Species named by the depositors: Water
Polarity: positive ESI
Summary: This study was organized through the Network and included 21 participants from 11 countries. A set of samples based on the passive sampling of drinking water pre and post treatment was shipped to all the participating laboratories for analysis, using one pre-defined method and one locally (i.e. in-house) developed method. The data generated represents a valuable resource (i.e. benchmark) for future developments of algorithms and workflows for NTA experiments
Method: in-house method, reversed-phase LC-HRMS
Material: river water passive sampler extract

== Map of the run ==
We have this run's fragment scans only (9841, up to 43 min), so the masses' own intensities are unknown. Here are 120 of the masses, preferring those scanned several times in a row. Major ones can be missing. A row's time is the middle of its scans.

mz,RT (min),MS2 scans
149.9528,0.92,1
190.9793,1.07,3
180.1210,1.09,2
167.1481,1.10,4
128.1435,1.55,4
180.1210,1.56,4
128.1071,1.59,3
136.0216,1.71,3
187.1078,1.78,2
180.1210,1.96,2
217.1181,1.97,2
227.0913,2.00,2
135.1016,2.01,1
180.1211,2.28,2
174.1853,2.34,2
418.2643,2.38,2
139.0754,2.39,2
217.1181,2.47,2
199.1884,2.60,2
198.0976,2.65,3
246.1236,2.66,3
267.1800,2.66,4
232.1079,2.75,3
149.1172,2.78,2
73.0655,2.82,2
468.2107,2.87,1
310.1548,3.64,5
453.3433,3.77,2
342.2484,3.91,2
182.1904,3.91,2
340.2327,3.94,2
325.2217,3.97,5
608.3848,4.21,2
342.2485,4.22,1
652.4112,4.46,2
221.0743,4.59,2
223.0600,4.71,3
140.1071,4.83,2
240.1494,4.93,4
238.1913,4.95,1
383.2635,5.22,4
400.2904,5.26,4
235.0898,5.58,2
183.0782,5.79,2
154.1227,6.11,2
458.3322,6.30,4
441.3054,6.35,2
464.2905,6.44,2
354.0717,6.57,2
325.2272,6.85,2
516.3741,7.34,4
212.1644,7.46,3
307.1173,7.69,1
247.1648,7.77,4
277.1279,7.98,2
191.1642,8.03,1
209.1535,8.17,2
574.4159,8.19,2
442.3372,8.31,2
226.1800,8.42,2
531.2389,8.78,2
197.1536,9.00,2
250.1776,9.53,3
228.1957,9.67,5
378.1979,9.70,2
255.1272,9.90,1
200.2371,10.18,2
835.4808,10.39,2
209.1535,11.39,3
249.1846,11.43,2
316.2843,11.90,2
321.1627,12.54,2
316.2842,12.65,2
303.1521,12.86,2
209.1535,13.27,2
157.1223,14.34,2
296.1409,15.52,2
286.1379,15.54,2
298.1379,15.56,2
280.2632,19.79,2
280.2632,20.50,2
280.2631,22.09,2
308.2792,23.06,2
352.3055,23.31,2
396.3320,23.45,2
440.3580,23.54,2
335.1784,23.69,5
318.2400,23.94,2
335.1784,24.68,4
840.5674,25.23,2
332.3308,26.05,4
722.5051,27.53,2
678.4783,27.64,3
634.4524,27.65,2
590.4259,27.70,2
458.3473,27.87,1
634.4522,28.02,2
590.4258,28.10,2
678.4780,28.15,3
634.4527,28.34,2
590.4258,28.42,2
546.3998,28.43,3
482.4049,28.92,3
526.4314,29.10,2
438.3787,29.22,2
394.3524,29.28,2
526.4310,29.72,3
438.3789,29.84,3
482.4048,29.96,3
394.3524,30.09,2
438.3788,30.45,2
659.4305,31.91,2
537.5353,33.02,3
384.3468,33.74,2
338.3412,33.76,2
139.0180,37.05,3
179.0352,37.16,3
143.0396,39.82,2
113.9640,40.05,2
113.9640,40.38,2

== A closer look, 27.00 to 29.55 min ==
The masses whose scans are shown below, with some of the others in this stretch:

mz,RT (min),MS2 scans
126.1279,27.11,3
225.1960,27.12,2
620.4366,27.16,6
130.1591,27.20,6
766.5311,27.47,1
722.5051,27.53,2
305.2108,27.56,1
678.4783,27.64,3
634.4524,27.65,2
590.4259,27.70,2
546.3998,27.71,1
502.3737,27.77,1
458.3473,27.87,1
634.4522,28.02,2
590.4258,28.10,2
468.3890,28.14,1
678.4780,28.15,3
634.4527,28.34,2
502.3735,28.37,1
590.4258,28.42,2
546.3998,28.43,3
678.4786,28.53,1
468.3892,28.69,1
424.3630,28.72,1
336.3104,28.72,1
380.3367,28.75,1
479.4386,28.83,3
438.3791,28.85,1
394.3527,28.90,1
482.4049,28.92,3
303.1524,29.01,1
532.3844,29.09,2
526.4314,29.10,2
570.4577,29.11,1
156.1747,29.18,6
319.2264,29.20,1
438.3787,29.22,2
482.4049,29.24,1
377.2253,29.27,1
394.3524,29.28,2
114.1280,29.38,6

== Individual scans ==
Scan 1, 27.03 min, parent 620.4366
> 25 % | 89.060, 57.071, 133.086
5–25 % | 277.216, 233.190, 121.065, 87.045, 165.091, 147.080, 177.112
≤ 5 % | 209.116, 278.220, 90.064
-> Ion C32H62NO10+, likely [M+NH4]+ of C32H58O10; structure open. (p = 0.98).
Fragment ions: 277.216: C18H29O2+ | 233.190: C16H25O+ | 177.112: C8H17O4+ | 165.091: C10H13O2+ | 147.080: C10H11O+ | 133.086: C6H13O3+ | 121.065: C8H9O+ | 89.060: C4H9O2+ | 87.045: C4H7O2+ | 57.071: C4H9+
Structure candidates for C32H58O10 [M+NH4]+, most likely first: 48% Igepal CA, CC(C)(C)CC(C)(C)c1ccc(OCCOCCOCCOCCOCCOCCOCCOCCOCCO)cc1 | 10% CCCCCCCCc1ccc(OCCOCCOCCOCCOCCOCCOCCOCCOCCO)cc1 | 42% something else

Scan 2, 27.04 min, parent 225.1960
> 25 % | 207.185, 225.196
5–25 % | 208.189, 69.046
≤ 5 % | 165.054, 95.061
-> Ion C13H25N2O+, likely [M+H]+ of C13H24N2O; structure open. (p = 0.96).
Fragment ions: 225.196: C13H25N2O+ precursor | 207.185: C13H23N2+ (loss of H2O) | 95.061: C5H7N2+ | 69.046: C3H5N2+
Structure candidates for C13H24N2O [M+H]+, most likely first: 36% 1-(1H-imidazol-2-yl)decan-1-ol, CCCCCCCCCC(O)c1ncc[nH]1 | 12% 1-(1H-imidazol-2-yl)decan-2-ol, CCCCCCCCC(O)Cc1ncc[nH]1 | 4% CCCCCCCCCC(O)c1cnc[nH]1 (in silico) | 48% something else

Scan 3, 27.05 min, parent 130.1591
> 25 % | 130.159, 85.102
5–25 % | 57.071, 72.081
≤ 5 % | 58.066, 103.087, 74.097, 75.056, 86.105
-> The ion is C8H20N+. (p = 0.97). Class: Organonitrogen compounds.
Fragment ions: 130.159: C8H20N+ precursor | 85.102: C6H13+ (loss of C2H7N) | 74.097: C4H12N+ (loss of C4H8) | 72.081: C4H10N+ (loss of C4H10) | 58.066: C3H8N+ (loss of C5H12) | 57.071: C4H9+ (loss of C4H11N)

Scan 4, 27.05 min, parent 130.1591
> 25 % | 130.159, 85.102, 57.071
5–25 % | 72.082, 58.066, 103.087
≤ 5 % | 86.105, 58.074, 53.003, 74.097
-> The ion is C8H20N+. (p = 0.97). Class: Organonitrogen compounds.
Fragment ions: 130.159: C8H20N+ precursor | 85.102: C6H13+ (loss of C2H7N) | 72.082: C4H10N+ (loss of C4H10) | 58.066: C3H8N+ (loss of C5H12) | 57.071: C4H9+ (loss of C4H11N)

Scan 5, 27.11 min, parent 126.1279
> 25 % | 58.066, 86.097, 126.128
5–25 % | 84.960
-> The ion is C8H16N+. Possibly formed in the source. (p = 0.98).
Fragment ions: 126.128: C8H16N+ precursor | 86.097: C5H12N+ (loss of C3H4) | 58.066: C3H8N+ (loss of C5H8)

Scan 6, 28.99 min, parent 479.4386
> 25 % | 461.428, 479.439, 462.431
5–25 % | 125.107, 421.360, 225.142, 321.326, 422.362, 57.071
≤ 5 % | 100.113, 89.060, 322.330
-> Losses from the precursor: H2O to 461.428. Low-mass fragments fit 125.107 C7H13N2+.

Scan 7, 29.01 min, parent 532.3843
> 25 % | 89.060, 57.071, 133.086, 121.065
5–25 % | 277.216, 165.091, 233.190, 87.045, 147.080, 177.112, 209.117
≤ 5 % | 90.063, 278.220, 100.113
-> Likely CC(C)(C)CC(C)(C)c1ccc(OCCOCCOCCOCCOCCOCCOCCO)cc1 (C28H50O8, [M+NH4]+). (p = 0.78). Class: Benzene and substituted derivatives.
Fragment ions: 277.216: C18H29O2+ (piece *CCOCCOc1ccc(C(C)(C)CC(C)(C)C)cc1) | 233.190: C16H25O+ (piece *CCOc1ccc(C(C)(C)CC(C)(C)C)cc1) | 209.117: C12H17O3+ | 165.091: C10H13O2+ | 147.080: C10H11O+ | 121.065: C8H9O+ | 87.045: C4H7O2+ | 57.071: C4H9+ (piece *C(C)(C)C)
Structure candidates for C28H50O8 [M+NH4]+, most likely first: 78% CC(C)(C)CC(C)(C)c1ccc(OCCOCCOCCOCCOCCOCCOCCO)cc1 | 22% something else

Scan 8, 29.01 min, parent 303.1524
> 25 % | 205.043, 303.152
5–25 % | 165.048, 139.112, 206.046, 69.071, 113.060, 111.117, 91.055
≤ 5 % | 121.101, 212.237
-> Best ion formula, uncertain: C17H23N2OS+. (p = 0.58).
Fragment ions: 303.152: C17H23N2OS+ precursor | 205.043: C10H9N2OS+ (loss of C7H14) | 165.048: C8H9N2S+ | 139.112: C9H15O+ | 121.101: C9H13+ | 111.117: C8H15+ | 91.055: C7H7+ | 69.071: C5H9+

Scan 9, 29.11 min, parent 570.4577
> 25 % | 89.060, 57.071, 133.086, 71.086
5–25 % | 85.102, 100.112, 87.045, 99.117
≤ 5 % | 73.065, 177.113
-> [M+NH4]+ of C29H60O9; a weak lead is CCCCCCCCCCCCCOCCOCCOCCOCCOCCOCCOCCOCCO or something close to it. (p = 0.53). Class: Organooxygen compounds.
Fragment ions: 177.113: C8H17O4+ | 133.086: C6H13O3+ | 99.117: C7H15+ | 89.060: C4H9O2+ | 87.045: C4H7O2+ | 85.102: C6H13+ | 73.065: C4H9O+ | 71.086: C5H11+ | 57.071: C4H9+
Structure candidates for C29H60O9 [M+NH4]+, most likely first: 44% CCCCCCCCCCCCCOCCOCCOCCOCCOCCOCCOCCOCCO | 5% CC(C)CCCCCCCCCCOCCOCCOCCOCCOCCOCCOCCOCCO | 4% CCCCCCCCCCCC(C)OCCOCCOCCOCCOCCOCCOCCOCCO | 47% something else

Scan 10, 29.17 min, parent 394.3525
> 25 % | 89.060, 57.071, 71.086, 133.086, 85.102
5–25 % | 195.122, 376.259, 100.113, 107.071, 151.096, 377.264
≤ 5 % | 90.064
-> Ion C21H48NO5+, likely [M+NH4]+ of C21H44O5; structure open. (p = 0.96). Class: Organooxygen compounds.
Fragment ions: 195.122: C8H19O5+ | 151.096: C6H15O4+ | 107.071: C4H11O3+ | 85.102: C6H13+ | 71.086: C5H11+ | 57.071: C4H9+

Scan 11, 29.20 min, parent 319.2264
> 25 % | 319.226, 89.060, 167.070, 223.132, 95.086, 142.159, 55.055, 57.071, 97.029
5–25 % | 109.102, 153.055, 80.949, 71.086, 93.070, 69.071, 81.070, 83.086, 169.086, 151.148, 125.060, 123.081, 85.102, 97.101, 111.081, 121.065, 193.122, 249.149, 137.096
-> Ion C20H31O3+, likely [M+H]+ of C20H30O3; structure open. (p = 0.77).
Fragment ions: 319.226: C20H31O3+ precursor | 249.149: C15H21O3+ (loss of C5H10) | 223.132: C13H19O3+ (loss of C7H12) | 193.122: C12H17O2+ | 169.086: C9H13O3+ | 167.070: C9H11O3+ | 153.055: C8H9O3+ | 151.148: C11H19+ | 137.096: C9H13O+ | 125.060: C7H9O2+ | 123.081: C8H11O+ | 121.065: C8H9O+ | 111.081: C7H11O+ | 109.102: C8H13+ | 97.101: C7H13+ | 97.029: C5H5O2+ | 95.086: C7H11+ | 93.070: C7H9+ | 85.102: C6H13+ | 83.086: C6H11+ | 81.070: C6H9+ | 71.086: C5H11+ | 69.071: C5H9+ | 57.071: C4H9+ | 55.055: C4H7+
Structure candidates for C20H30O3 [M+H]+, most likely first: 12% CCCc1c(CC=C(C)CC=CC(C)(C)C)oc(=O)c(C)c1O | 88% something else

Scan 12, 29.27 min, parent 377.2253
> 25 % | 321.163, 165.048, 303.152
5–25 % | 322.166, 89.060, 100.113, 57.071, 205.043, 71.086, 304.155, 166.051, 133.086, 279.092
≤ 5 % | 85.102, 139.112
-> Losses from the precursor: C4H8 to 321.163. Ranked ion formulas (unconfirmed): C21H33N2O2S+, score 0.59. If right, neutral C21H32N2O2S, [M+H]+. If C21H33N2O2S+: peaks explained: 321.163 C17H25N2O2S+, 303.152 C17H23N2OS+, 205.043 C10H9N2OS+, 165.048 C8H9N2S+, 100.113 C6H14N+, 85.102 C6H13+, 71.086 C5H11+, 57.071 C4H9+.

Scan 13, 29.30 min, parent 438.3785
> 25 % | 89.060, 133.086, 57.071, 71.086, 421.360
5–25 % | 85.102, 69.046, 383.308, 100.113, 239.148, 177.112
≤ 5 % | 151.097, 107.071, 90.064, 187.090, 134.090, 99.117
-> Ion C23H52NO6+, likely [M+NH4]+ of C23H48O6; structure open. (p = 0.97). Class: Organooxygen compounds.
Fragment ions: 239.148: C10H23O6+ | 151.097: C6H15O4+ | 85.102: C6H13+ | 71.086: C5H11+ | 57.071: C4H9+

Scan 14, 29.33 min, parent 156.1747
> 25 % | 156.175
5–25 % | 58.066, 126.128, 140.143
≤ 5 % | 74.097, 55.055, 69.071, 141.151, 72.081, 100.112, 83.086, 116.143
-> The ion is C10H22N+. (p = 1.00).
Fragment ions: 156.175: C10H22N+ precursor | 140.143: C9H18N+ (loss of CH4) | 126.128: C8H16N+ (loss of C2H6) | 116.143: C7H18N+ (loss of C3H4) | 100.112: C6H14N+ (loss of C4H8) | 83.086: C6H11+ (loss of C4H11N) | 74.097: C4H12N+ (loss of C6H10) | 72.081: C4H10N+ (loss of C6H12) | 69.071: C5H9+ (loss of C5H13N) | 58.066: C3H8N+ (loss of C7H14) | 55.055: C4H7+
Structure candidates for C10H22N [M]+, most likely first: 10% 1,1,4,4-tetramethylazepan-1-ium, CC1(C)CCC[N+](C)(C)CC1 | 4% 1,1,2,2,3,3-hexamethylpyrrolidin-1-ium, CC1(C)CC[N+](C)(C)C1(C)C | 86% something else

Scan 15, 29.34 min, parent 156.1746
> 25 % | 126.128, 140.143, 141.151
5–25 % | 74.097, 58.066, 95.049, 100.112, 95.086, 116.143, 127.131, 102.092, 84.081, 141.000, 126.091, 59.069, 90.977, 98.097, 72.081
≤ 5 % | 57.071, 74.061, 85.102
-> The ion is C10H22N+. (p = 0.98).
Fragment ions: 140.143: C9H18N+ (loss of CH4) | 126.128: C8H16N+ (loss of C2H6) | 116.143: C7H18N+ (loss of C3H4) | 100.112: C6H14N+ (loss of C4H8) | 98.097: C6H12N+ (loss of C4H10) | 84.081: C5H10N+ (loss of C5H12) | 74.097: C4H12N+ (loss of C6H10) | 72.081: C4H10N+ (loss of C6H12) | 58.066: C3H8N+ (loss of C7H14)

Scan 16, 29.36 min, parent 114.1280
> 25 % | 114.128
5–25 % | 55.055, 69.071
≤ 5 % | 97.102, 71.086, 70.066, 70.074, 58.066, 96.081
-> Ion C7H16N+, likely [M+H]+ of C7H15N; structure open. (p = 0.99).
Fragment ions: 114.128: C7H16N+ precursor | 97.102: C7H13+ (loss of NH3) | 71.086: C5H11+ (loss of C2H5N) | 70.066: C4H8N+ (loss of C3H8) | 69.071: C5H9+ (loss of C2H7N) | 58.066: C3H8N+ (loss of C4H8) | 55.055: C4H7+ (loss of C3H9N)
Structure candidates for C7H15N [M+H]+, most likely first: 10% Azocane, C1CCCNCCC1 | 4% 2,6-Dimethylpiperidine, CC1CCCC(C)N1 | 3% hept-6-en-1-amine, C=CCCCCCN | 3% N-ethenyl-3-methylbutan-1-amine, C=CNCCC(C)C | 80% something else

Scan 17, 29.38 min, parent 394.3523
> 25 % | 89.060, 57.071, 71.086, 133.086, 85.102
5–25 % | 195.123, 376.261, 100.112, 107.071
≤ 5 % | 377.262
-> Ion C21H48NO5+, likely [M+NH4]+ of C21H44O5; structure open. (p = 0.96). Class: Organooxygen compounds.
Fragment ions: 195.123: C8H19O5+ | 107.071: C4H11O3+ | 85.102: C6H13+ | 71.086: C5H11+ | 57.071: C4H9+

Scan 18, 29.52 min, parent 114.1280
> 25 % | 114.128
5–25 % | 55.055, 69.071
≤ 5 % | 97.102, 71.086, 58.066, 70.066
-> Ion C7H16N+, likely [M+H]+ of C7H15N; structure open. (p = 0.99).
Fragment ions: 114.128: C7H16N+ precursor | 97.102: C7H13+ (loss of NH3) | 71.086: C5H11+ (loss of C2H5N) | 69.071: C5H9+ (loss of C2H7N) | 58.066: C3H8N+ (loss of C4H8) | 55.055: C4H7+ (loss of C3H9N)
Structure candidates for C7H15N [M+H]+, most likely first: 10% Azocane, C1CCCNCCC1 | 4% 2,6-Dimethylpiperidine, CC1CCCC(C)N1 | 3% hept-6-en-1-amine, C=CCCCCCN | 3% N-ethenyl-3-methylbutan-1-amine, C=CNCCC(C)C | 80% something else

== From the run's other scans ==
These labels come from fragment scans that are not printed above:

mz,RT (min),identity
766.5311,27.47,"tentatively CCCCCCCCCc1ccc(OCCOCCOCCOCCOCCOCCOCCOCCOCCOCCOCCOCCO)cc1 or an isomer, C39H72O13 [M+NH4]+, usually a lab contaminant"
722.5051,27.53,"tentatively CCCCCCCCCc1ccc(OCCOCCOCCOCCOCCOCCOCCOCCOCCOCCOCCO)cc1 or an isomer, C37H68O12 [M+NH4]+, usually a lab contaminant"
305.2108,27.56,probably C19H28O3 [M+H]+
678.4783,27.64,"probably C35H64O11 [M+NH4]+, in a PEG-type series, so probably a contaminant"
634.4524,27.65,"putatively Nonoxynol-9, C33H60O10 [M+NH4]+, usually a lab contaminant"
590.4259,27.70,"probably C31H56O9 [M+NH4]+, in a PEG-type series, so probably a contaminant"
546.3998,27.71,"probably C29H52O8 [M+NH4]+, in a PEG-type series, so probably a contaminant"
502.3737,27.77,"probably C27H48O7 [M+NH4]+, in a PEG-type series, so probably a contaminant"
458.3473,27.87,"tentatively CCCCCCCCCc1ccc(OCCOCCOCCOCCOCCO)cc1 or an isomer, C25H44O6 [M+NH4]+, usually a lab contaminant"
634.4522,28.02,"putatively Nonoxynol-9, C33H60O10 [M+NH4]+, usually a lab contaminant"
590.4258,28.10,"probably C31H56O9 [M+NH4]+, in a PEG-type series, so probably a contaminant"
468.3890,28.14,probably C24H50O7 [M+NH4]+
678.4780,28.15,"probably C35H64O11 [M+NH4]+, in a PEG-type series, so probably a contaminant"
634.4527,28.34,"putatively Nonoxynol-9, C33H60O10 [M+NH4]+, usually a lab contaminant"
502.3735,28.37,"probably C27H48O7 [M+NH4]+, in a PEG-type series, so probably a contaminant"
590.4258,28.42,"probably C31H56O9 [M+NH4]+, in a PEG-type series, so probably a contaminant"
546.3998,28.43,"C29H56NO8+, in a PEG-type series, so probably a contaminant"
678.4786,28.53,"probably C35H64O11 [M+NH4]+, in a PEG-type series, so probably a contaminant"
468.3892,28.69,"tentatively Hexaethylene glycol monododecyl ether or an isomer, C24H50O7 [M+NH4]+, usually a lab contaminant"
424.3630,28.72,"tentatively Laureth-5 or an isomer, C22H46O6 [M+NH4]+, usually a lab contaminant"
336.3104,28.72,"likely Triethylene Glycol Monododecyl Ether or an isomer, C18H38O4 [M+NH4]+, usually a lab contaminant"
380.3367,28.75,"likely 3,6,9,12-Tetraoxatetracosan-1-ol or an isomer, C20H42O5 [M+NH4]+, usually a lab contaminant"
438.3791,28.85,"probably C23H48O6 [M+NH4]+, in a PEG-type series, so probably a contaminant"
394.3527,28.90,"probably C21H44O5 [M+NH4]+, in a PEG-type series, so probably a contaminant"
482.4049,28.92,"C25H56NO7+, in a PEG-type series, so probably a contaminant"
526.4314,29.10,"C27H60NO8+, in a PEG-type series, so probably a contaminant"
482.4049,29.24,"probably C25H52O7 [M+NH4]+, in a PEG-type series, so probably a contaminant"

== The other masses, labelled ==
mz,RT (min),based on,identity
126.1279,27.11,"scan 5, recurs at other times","probably C8H16N+ (perhaps background, or a peak's tail)"
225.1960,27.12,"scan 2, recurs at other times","probably C13H24N2O [M+H]+ (perhaps background, or a peak's tail)"
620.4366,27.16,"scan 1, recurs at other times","probably C32H58O10 [M+NH4]+ (perhaps background, or a peak's tail)"
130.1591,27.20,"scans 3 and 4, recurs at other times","C8H20N+ (perhaps background, or a peak's tail)"
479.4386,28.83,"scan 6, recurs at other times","unknown (perhaps background, or a peak's tail)"
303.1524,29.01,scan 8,tentatively C17H23N2OS+
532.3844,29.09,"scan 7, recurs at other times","likely CC(C)(C)CC(C)(C)c1ccc(OCCOCCOCCOCCOCCOCCOCCO)cc1, C28H50O8 [M+NH4]+, usually a lab contaminant (perhaps background, or a peak's tail)"
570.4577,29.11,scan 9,"tentatively CCCCCCCCCCCCCOCCOCCOCCOCCOCCOCCOCCOCCO or an isomer, C29H60O9 [M+NH4]+, usually a lab contaminant"
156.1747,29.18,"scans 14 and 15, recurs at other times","C10H22N+ (perhaps background, or a peak's tail)"
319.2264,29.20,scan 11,probably C20H30O3 [M+H]+
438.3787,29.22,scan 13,"probably C23H48O6 [M+NH4]+, in a PEG-type series, so probably a contaminant"
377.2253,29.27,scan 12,unknown
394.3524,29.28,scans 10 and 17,"probably C21H44O5 [M+NH4]+, in a PEG-type series, so probably a contaminant"
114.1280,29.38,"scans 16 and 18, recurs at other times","probably C7H15N [M+H]+ (perhaps background, or a peak's tail)"